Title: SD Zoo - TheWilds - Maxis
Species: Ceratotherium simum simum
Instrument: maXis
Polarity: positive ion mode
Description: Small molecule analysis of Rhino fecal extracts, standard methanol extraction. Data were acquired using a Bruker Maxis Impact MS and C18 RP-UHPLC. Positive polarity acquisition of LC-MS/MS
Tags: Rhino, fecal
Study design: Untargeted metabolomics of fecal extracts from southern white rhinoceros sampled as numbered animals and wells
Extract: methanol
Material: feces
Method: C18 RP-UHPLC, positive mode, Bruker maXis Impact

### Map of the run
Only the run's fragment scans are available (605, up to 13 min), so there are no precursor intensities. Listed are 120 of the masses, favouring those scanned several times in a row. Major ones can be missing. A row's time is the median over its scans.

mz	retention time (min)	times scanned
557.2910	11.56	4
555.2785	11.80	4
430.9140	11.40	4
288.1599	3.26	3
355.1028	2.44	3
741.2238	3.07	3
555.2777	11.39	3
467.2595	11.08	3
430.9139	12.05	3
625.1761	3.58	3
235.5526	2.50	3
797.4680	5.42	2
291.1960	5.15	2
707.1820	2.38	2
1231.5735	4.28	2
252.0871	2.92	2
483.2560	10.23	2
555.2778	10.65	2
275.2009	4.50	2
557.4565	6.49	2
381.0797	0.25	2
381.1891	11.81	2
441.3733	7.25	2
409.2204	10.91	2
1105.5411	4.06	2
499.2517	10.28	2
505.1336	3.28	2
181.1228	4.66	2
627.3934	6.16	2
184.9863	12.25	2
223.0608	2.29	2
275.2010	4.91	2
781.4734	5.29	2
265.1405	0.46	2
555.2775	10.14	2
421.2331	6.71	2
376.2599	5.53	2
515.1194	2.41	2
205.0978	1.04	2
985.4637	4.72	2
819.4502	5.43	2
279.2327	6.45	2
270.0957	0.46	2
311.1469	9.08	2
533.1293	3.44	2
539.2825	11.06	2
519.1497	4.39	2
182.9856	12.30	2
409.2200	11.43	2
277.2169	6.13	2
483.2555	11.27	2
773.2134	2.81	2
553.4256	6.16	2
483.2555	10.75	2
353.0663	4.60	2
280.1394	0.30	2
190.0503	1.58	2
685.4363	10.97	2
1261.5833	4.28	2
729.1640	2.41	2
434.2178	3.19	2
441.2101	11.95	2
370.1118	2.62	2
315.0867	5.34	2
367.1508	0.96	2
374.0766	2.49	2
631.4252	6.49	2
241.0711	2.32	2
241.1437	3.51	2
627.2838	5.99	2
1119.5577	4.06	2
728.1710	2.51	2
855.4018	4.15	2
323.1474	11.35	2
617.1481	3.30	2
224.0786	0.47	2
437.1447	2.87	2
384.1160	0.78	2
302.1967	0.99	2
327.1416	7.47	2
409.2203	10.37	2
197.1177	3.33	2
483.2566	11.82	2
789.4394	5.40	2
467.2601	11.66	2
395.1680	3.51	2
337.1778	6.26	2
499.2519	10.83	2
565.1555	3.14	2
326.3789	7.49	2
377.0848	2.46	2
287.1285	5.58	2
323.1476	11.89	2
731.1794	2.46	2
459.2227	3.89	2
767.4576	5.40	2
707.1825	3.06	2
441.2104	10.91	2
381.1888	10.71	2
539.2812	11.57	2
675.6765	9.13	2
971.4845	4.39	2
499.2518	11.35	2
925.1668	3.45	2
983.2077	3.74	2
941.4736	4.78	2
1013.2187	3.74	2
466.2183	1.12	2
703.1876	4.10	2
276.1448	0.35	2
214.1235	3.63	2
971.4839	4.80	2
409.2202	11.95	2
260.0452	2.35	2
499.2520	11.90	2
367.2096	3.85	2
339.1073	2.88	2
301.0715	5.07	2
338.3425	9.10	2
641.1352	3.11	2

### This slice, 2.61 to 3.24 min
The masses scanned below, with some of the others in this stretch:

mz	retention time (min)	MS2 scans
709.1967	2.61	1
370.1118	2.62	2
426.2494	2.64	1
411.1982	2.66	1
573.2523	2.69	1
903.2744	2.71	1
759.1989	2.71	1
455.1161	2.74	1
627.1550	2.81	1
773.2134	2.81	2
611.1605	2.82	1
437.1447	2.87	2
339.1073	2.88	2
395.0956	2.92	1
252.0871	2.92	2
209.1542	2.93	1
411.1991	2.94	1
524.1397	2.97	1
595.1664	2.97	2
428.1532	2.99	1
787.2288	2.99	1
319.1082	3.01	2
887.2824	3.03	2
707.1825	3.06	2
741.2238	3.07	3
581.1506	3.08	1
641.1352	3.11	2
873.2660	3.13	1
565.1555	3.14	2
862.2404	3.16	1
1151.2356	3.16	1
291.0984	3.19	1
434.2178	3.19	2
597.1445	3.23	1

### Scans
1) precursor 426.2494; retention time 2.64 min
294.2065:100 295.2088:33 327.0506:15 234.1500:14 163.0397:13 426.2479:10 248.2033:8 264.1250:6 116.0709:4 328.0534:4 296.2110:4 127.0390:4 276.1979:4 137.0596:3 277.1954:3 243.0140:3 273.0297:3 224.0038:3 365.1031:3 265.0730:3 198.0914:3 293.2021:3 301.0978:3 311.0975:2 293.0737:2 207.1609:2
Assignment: Formula candidates: C22H36NO7+, score 0.76. Assuming C22H36NO7+: assigned product ions: 294.2065 C17H28NO3+, 264.1250 C14H18NO4+, 248.2033 C16H26NO+, 234.1500 C14H20NO2+, 163.0397 C9H7O3+.

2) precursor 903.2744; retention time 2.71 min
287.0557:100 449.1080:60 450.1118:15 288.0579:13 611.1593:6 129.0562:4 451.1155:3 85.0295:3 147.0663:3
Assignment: C39H50O24, [M+H]+, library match (level 2). SMILES CC1OC(OCC2OC(Oc3c(-c4ccc(O)cc4)oc4cc(OC5OC(CO)C(O)C(O)C5OC5OC(C)C(O)C(O)C5O)cc(O)c4c3=O)C(O)C(O)C2O)C(O)C(O)C1O A positional isomer or stereoisomer could give the same spectrum.
Peak assignments:
  m/z 449.1080 C21H21O11+
  m/z 287.0557 C15H11O6+
  m/z 147.0663 C6H11O4+
  m/z 129.0562 C6H9O3+
  m/z 85.0295 C4H5O2+

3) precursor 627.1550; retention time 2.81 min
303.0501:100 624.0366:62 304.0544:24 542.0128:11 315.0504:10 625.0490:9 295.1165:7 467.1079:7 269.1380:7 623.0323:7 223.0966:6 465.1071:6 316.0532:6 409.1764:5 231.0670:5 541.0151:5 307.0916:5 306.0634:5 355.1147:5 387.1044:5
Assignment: Ion formula C27H31O17+; adduct and structure open. Confidence 0.99.
Peak assignments:
  m/z 467.1079 C17H23O15+
  m/z 465.1071 C21H21O12+
  m/z 315.0504 C16H11O7+
  m/z 303.0501 C15H11O7+
  m/z 231.0670 C13H11O4+
  m/z 223.0966 C12H15O4+
Possible structures (probability):
  17% Delphinidin 3,5-diglucoside, OCC1OC(Oc2cc3c(OC4OC(CO)C(O)C(O)C4O)cc(O)cc3[o+]c2-c2cc(O)c(O)c(O)c2)C(O)C(O)C1O as [M]+
  8% q-Gal-glu, O=c1c(OC2OC(CO)C(O)C(O)C2O)c(-c2ccc(O)c(O)c2)oc2cc(OC3OC(CO)C(O)C(O)C3O)cc(O)c12 as [M+H]+
  75% other

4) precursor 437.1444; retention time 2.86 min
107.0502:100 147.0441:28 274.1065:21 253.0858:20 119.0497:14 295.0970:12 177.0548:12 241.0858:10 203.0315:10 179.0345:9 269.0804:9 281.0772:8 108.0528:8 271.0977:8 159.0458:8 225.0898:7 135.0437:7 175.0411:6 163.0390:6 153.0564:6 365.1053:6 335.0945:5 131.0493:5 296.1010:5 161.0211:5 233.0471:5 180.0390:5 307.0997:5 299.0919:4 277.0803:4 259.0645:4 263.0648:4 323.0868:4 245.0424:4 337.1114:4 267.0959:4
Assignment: [M+H]+ of C21H24O10. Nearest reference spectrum Coatlin A, O=C(c1ccc(O)c(C2OC(CO)C(O)C(O)C2O)c1O)C(O)Cc1ccc(O)cc1; the fit is partial, so an isomer is as likely. The spectrum does not separate it from O=C(Cc1ccc(O)cc1)C(O)c1ccc(O)c(C2OC(CO)C(O)C(O)C2O)c1O.
Peak assignments:
  m/z 365.1053 C21H17O6+
  m/z 307.0997 C19H15O4+
  m/z 299.0919 C17H15O5+
  m/z 295.0970 C18H15O4+
  m/z 271.0977 C16H15O4+
  m/z 179.0345 C9H7O4+
  m/z 177.0548 C10H9O3+
  m/z 163.0390 C9H7O3+
  m/z 159.0458 C10H7O2+
  m/z 147.0441 C9H7O2+
  m/z 131.0493 C9H7O+
  m/z 119.0497 C8H7O+
  m/z 107.0502 C7H7O+

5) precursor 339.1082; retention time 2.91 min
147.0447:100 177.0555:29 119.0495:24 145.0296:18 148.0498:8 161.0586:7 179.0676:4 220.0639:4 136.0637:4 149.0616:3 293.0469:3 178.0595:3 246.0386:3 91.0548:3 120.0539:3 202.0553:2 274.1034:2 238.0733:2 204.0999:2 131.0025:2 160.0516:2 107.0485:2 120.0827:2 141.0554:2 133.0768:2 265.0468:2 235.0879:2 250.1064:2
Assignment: Ion formula C16H19O8+; adduct and structure open. Confidence 1.00.
Peak assignments:
  m/z 177.0555 C10H9O3+
  m/z 147.0447 C9H7O2+
  m/z 145.0296 C9H5O2+
  m/z 119.0495 C8H7O+

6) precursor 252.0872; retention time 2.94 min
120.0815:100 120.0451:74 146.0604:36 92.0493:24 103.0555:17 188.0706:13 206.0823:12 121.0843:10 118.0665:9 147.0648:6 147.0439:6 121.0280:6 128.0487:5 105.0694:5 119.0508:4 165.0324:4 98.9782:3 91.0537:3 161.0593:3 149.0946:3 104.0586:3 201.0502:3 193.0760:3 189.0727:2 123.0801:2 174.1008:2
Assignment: Likely formula C12H13NO5 ([M+H]+, ion C12H14NO5+). Confidence 0.95.
Peak assignments:
  m/z 206.0823 C11H12NO3+ loss of CH2O2
  m/z 147.0439 C9H7O2+
  m/z 146.0604 C9H8NO+
  m/z 120.0815 C8H10N+
  m/z 120.0451 C7H6NO+
  m/z 118.0665 C8H8N+
  m/z 103.0555 C8H7+
  m/z 92.0493 C6H6N+

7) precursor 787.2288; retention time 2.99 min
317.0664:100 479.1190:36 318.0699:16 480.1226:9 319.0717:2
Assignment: Ion formula C34H43O21+; adduct and structure open. Confidence 1.00.
Peak assignments:
  m/z 479.1190 C22H23O12+
  m/z 317.0664 C16H13O7+
Possible structures (probability):
  12% COc1cc(-c2oc3cc(OC4OC(COC5OC(C)C(O)C(O)C5O)C(O)C(O)C4O)cc(O)c3c(=O)c2OC2OC(CO)C(O)C(O)C2O)ccc1O as [M+H]+
  8% COc1cc(-c2oc3cc(OC4OC(CO)C(O)C(O)C4O)cc(O)c3c(=O)c2OC2OC(COC3OC(C)C(O)C(O)C3O)C(O)C(O)C2O)ccc1O as [M+H]+
  7% COc1ccc(-c2oc3cc(OC4OC(CO)C(O)C(O)C4O)cc(O)c3c(=O)c2OC2OC(COC3OC(C)C(O)C(O)C3O)C(O)C(O)C2O)cc1O as [M+H]+
  7% COc1cc(-c2[o+]c3cc(O)cc(OC4OC(CO)C(O)C(O)C4O)c3cc2OC2OC(COC3OC(C)C(O)C(O)C3O)C(O)C(O)C2O)cc(O)c1O as [M]+
  66% other

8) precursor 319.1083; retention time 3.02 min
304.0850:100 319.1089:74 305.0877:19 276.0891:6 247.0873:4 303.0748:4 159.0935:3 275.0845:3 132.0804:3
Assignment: Tentative composition C19H15N2O3+. Confidence 0.73.
Peak assignments:
  m/z 319.1089 precursor
  m/z 304.0850 C18H12N2O3+•
  m/z 247.0873 C16H11N2O+ loss of C3H4O2

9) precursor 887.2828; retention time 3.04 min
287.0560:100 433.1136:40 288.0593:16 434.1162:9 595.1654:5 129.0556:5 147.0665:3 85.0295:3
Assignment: [M+H]+ of C39H50O23; a weak lead is Astrasikokioside I, CC1OC(OCC2OC(Oc3c(-c4ccc(O)cc4)oc4cc(OC5OC(C)C(O)C(O)C5O)cc(O)c4c3=O)C(OC3OC(C)C(O)C(O)C3O)C(O)C2O)C(O)C(O)C1O or something close to it. Confidence 0.53.
Peak assignments:
  m/z 433.1136 C21H21O10+
  m/z 287.0560 C15H11O6+
  m/z 129.0556 C6H9O3+
Possible structures for C39H50O23 [M+H]+ (probability):
  18% Astrasikokioside I, CC1OC(OCC2OC(Oc3c(-c4ccc(O)cc4)oc4cc(OC5OC(C)C(O)C(O)C5O)cc(O)c4c3=O)C(OC3OC(C)C(O)C(O)C3O)C(O)C2O)C(O)C(O)C1O
  7% Kaempferol 3-isorhamninoside-7-rhamnoside, CC1OC(Oc2cc(O)c3c(=O)c(OC4OC(COC5OC(C)C(OC6OC(C)C(O)C(O)C6O)C(O)C5O)C(O)C(O)C4O)c(-c4ccc(O)cc4)oc3c2)C(O)C(O)C1O
  5% CC1OC(Oc2cc(O)c3c(=O)c(OC4OC(COC5OC(C)C(O)C(O)C5OC5OC(C)C(O)C(O)C5O)C(O)C(O)C4O)c(-c4ccc(O)cc4)oc3c2)C(O)C(O)C1O
  70% other

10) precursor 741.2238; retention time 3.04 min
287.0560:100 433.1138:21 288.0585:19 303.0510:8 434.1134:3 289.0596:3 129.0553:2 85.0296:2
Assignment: Likely formula C33H40O19 ([M+H]+, ion C33H41O19+). Confidence 1.00.
Peak assignments:
  m/z 433.1138 C21H21O10+
  m/z 303.0510 C15H11O7+
  m/z 287.0560 C15H11O6+
Possible structures for C33H40O19 [M+H]+ (probability):
  13% CC1OC(Oc2cc(O)c3c(=O)c(OC4OC(C)C(O)C(O)C4OC4OC(CO)C(O)C(O)C4O)c(-c4ccc(O)cc4)oc3c2)C(O)C(O)C1O
  13% CC1OC(Oc2cc(O)c3c(=O)c(OC4OC(C)C(OC5OC(CO)C(O)C(O)C5O)C(O)C4O)c(-c4ccc(O)cc4)oc3c2)C(O)C(O)C1O
  8% Kaempferol-3-Glucoside-2''-Rhamnoside-7-Rhamnoside, CC1OC(Oc2cc(O)c3c(=O)c(OC4OC(CO)C(O)C(O)C4OC4OC(C)C(O)C(O)C4O)c(-c4ccc(O)cc4)oc3c2)C(O)C(O)C1O
  8% CC1OC(Oc2c(-c3ccc(O)cc3)oc3cc(OC4OC(CO)C(O)C(O)C4OC4OC(C)C(O)C(O)C4O)cc(O)c3c2=O)C(O)C(O)C1O
  58% other

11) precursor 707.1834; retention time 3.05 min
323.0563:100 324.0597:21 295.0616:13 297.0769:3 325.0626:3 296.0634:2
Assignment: Tentative composition C32H35O18+. Confidence 0.80.
Peak assignments:
  m/z 323.0563 C18H11O6+
  m/z 295.0616 C17H11O5+

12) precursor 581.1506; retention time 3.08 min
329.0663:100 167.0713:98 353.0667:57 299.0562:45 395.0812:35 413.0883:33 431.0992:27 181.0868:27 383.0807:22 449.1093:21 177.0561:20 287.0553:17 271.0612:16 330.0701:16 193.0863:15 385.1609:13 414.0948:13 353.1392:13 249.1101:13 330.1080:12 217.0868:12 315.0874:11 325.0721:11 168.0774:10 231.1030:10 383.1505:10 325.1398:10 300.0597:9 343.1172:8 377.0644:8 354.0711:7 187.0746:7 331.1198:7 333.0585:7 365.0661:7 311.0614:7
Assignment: Ion formula C26H29O15+; adduct and structure open. Confidence 0.99.
Peak assignments:
  m/z 449.1093 C21H21O11+
  m/z 431.0992 C21H19O10+
  m/z 414.0948 C21H18O9+•
  m/z 413.0883 C21H17O9+
  m/z 383.1505 C22H23O6+
  m/z 353.1392 C21H21O5+
  m/z 353.0667 C19H13O7+
  m/z 331.1198 C18H19O6+
  m/z 329.0663 C17H13O7+
  m/z 325.0721 C18H13O6+
  m/z 315.0874 C17H15O6+
  m/z 311.0614 C10H15O11+
  m/z 299.0562 C16H11O6+
  m/z 287.0553 C15H11O6+
  m/z 271.0612 C15H11O5+
  m/z 231.1030 C14H15O3+
  m/z 217.0868 C13H13O3+
  m/z 193.0863 C11H13O3+
  m/z 181.0868 C10H13O3+
  m/z 177.0561 C10H9O3+
  m/z 167.0713 C9H11O3+

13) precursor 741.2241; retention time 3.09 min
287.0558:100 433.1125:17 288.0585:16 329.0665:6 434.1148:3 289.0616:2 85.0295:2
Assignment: Likely formula C33H40O19 ([M+H]+, ion C33H41O19+). Confidence 1.00.
Peak assignments:
  m/z 329.0665 C17H13O7+
  m/z 287.0558 C15H11O6+
Possible structures for C33H40O19 [M+H]+ (probability):
  13% CC1OC(Oc2cc(O)c3c(=O)c(OC4OC(C)C(O)C(O)C4OC4OC(CO)C(O)C(O)C4O)c(-c4ccc(O)cc4)oc3c2)C(O)C(O)C1O
  13% CC1OC(Oc2cc(O)c3c(=O)c(OC4OC(C)C(OC5OC(CO)C(O)C(O)C5O)C(O)C4O)c(-c4ccc(O)cc4)oc3c2)C(O)C(O)C1O
  8% Kaempferol-3-Glucoside-2''-Rhamnoside-7-Rhamnoside, CC1OC(Oc2cc(O)c3c(=O)c(OC4OC(CO)C(O)C(O)C4OC4OC(C)C(O)C(O)C4O)c(-c4ccc(O)cc4)oc3c2)C(O)C(O)C1O
  8% CC1OC(Oc2c(-c3ccc(O)cc3)oc3cc(OC4OC(CO)C(O)C(O)C4OC4OC(C)C(O)C(O)C4O)cc(O)c3c2=O)C(O)C(O)C1O
  58% other

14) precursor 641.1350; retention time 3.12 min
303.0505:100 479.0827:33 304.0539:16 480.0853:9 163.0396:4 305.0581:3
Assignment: [M+H]+ of C27H28O18; a weak lead is Quercetin 3-glucuronide-7-glucoside, O=C(O)C1OC(Oc2c(-c3ccc(O)c(O)c3)oc3cc(OC4OC(CO)C(O)C(O)C4O)cc(O)c3c2=O)C(O)C(O)C1O or something close to it. Confidence 0.53.
Peak assignments:
  m/z 479.0827 C21H19O13+
  m/z 303.0505 C15H11O7+
  m/z 163.0396 C9H7O3+

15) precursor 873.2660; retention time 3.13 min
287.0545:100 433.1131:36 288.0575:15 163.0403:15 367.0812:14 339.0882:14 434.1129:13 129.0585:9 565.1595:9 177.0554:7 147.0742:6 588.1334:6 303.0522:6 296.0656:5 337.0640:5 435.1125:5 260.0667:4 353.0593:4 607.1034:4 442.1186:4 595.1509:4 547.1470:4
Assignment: Likely formula C38H48O23 ([M+H]+, ion C38H49O23+).

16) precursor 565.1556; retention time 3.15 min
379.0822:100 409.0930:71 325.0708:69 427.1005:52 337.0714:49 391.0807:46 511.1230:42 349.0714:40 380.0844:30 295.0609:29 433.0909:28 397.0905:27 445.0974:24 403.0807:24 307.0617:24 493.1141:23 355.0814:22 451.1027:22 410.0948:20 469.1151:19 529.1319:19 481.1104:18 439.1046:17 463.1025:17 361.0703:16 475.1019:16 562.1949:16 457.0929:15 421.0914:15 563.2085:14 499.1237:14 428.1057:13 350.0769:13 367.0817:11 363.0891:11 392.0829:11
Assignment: Ion formula C26H29O14+; adduct and structure open.

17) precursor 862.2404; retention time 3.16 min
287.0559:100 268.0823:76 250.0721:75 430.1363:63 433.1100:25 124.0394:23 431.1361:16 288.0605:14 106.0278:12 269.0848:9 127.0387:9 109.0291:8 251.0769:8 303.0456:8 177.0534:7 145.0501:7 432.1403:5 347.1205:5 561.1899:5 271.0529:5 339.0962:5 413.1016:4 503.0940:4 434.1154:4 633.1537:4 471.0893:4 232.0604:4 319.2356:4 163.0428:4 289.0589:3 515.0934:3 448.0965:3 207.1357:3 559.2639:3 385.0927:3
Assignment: Tentative composition C39H44NO21+. Confidence 0.64.
Peak assignments:
  m/z 633.1537 C22H33O21+
  m/z 433.1100 C28H17O5+
  m/z 431.1361 C22H23O9+
  m/z 430.1363 C18H24NO11+
  m/z 347.1205 C11H23O12+
  m/z 287.0559 C15H11O6+
  m/z 268.0823 C12H14NO6+
  m/z 250.0721 C12H12NO5+
  m/z 145.0501 C6H9O4+
  m/z 127.0387 C6H7O3+
  m/z 109.0291 C6H5O2+

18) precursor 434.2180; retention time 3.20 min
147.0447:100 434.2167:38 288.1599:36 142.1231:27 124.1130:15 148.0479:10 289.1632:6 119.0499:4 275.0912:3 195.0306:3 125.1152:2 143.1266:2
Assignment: [M+H]+ of C23H31NO7; a weak lead is CC1OC(Oc2ccc(C=CC(=O)OCC3CCN4CCCC34)cc2)C(O)C(O)C1O or something close to it. Confidence 0.55.
Peak assignments:
  m/z 434.2167 precursor
  m/z 288.1599 C17H22NO3+
  m/z 147.0447 C9H7O2+
  m/z 142.1231 C8H16NO+
  m/z 124.1130 C8H14N+
  m/z 119.0499 C8H7O+

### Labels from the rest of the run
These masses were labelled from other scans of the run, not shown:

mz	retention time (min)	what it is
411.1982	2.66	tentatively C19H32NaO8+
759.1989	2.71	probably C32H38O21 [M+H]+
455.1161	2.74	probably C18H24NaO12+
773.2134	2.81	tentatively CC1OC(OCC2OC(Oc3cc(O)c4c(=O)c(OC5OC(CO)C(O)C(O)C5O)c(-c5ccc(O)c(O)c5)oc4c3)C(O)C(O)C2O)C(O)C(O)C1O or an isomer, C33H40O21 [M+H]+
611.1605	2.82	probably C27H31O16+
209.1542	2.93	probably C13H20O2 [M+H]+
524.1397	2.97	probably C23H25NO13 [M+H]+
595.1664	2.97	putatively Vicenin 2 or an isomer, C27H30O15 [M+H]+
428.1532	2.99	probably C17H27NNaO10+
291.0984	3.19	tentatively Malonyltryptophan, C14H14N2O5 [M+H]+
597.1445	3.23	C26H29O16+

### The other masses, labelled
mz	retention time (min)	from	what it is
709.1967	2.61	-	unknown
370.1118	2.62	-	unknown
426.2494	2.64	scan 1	unknown
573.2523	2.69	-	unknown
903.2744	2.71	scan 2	putatively CC1OC(OCC2OC(Oc3c(-c4ccc(O)cc4)oc4cc(OC5OC(CO)C(O)C(O)C5OC5OC(C)C(O)C(O)C5O)cc(O)c4c3=O)C(O)C(O)C2O)C(O)C(O)C1O or an isomer, C39H50O24 [M+H]+
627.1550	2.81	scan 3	C27H31O17+
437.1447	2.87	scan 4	tentatively Coatlin A or an isomer, C21H24O10 [M+H]+
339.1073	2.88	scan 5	C16H19O8+
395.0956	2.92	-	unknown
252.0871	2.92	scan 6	probably C12H13NO5 [M+H]+
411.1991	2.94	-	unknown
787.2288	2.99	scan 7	C34H43O21+
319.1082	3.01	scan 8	tentatively C19H15N2O3+
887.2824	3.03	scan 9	tentatively Astrasikokioside I or an isomer, C39H50O23 [M+H]+
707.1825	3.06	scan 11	tentatively C32H35O18+
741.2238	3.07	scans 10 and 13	probably C33H40O19 [M+H]+
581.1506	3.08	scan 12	C26H29O15+
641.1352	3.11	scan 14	tentatively Quercetin 3-glucuronide-7-glucoside or an isomer, C27H28O18 [M+H]+
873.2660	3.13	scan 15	probably C38H48O23 [M+H]+
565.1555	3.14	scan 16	probably C26H29O14+
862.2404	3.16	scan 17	tentatively C39H44NO21+
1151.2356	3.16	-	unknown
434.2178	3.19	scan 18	tentatively CC1OC(Oc2ccc(C=CC(=O)OCC3CCN4CCCC34)cc2)C(O)C(O)C1O or an isomer, C23H31NO7 [M+H]+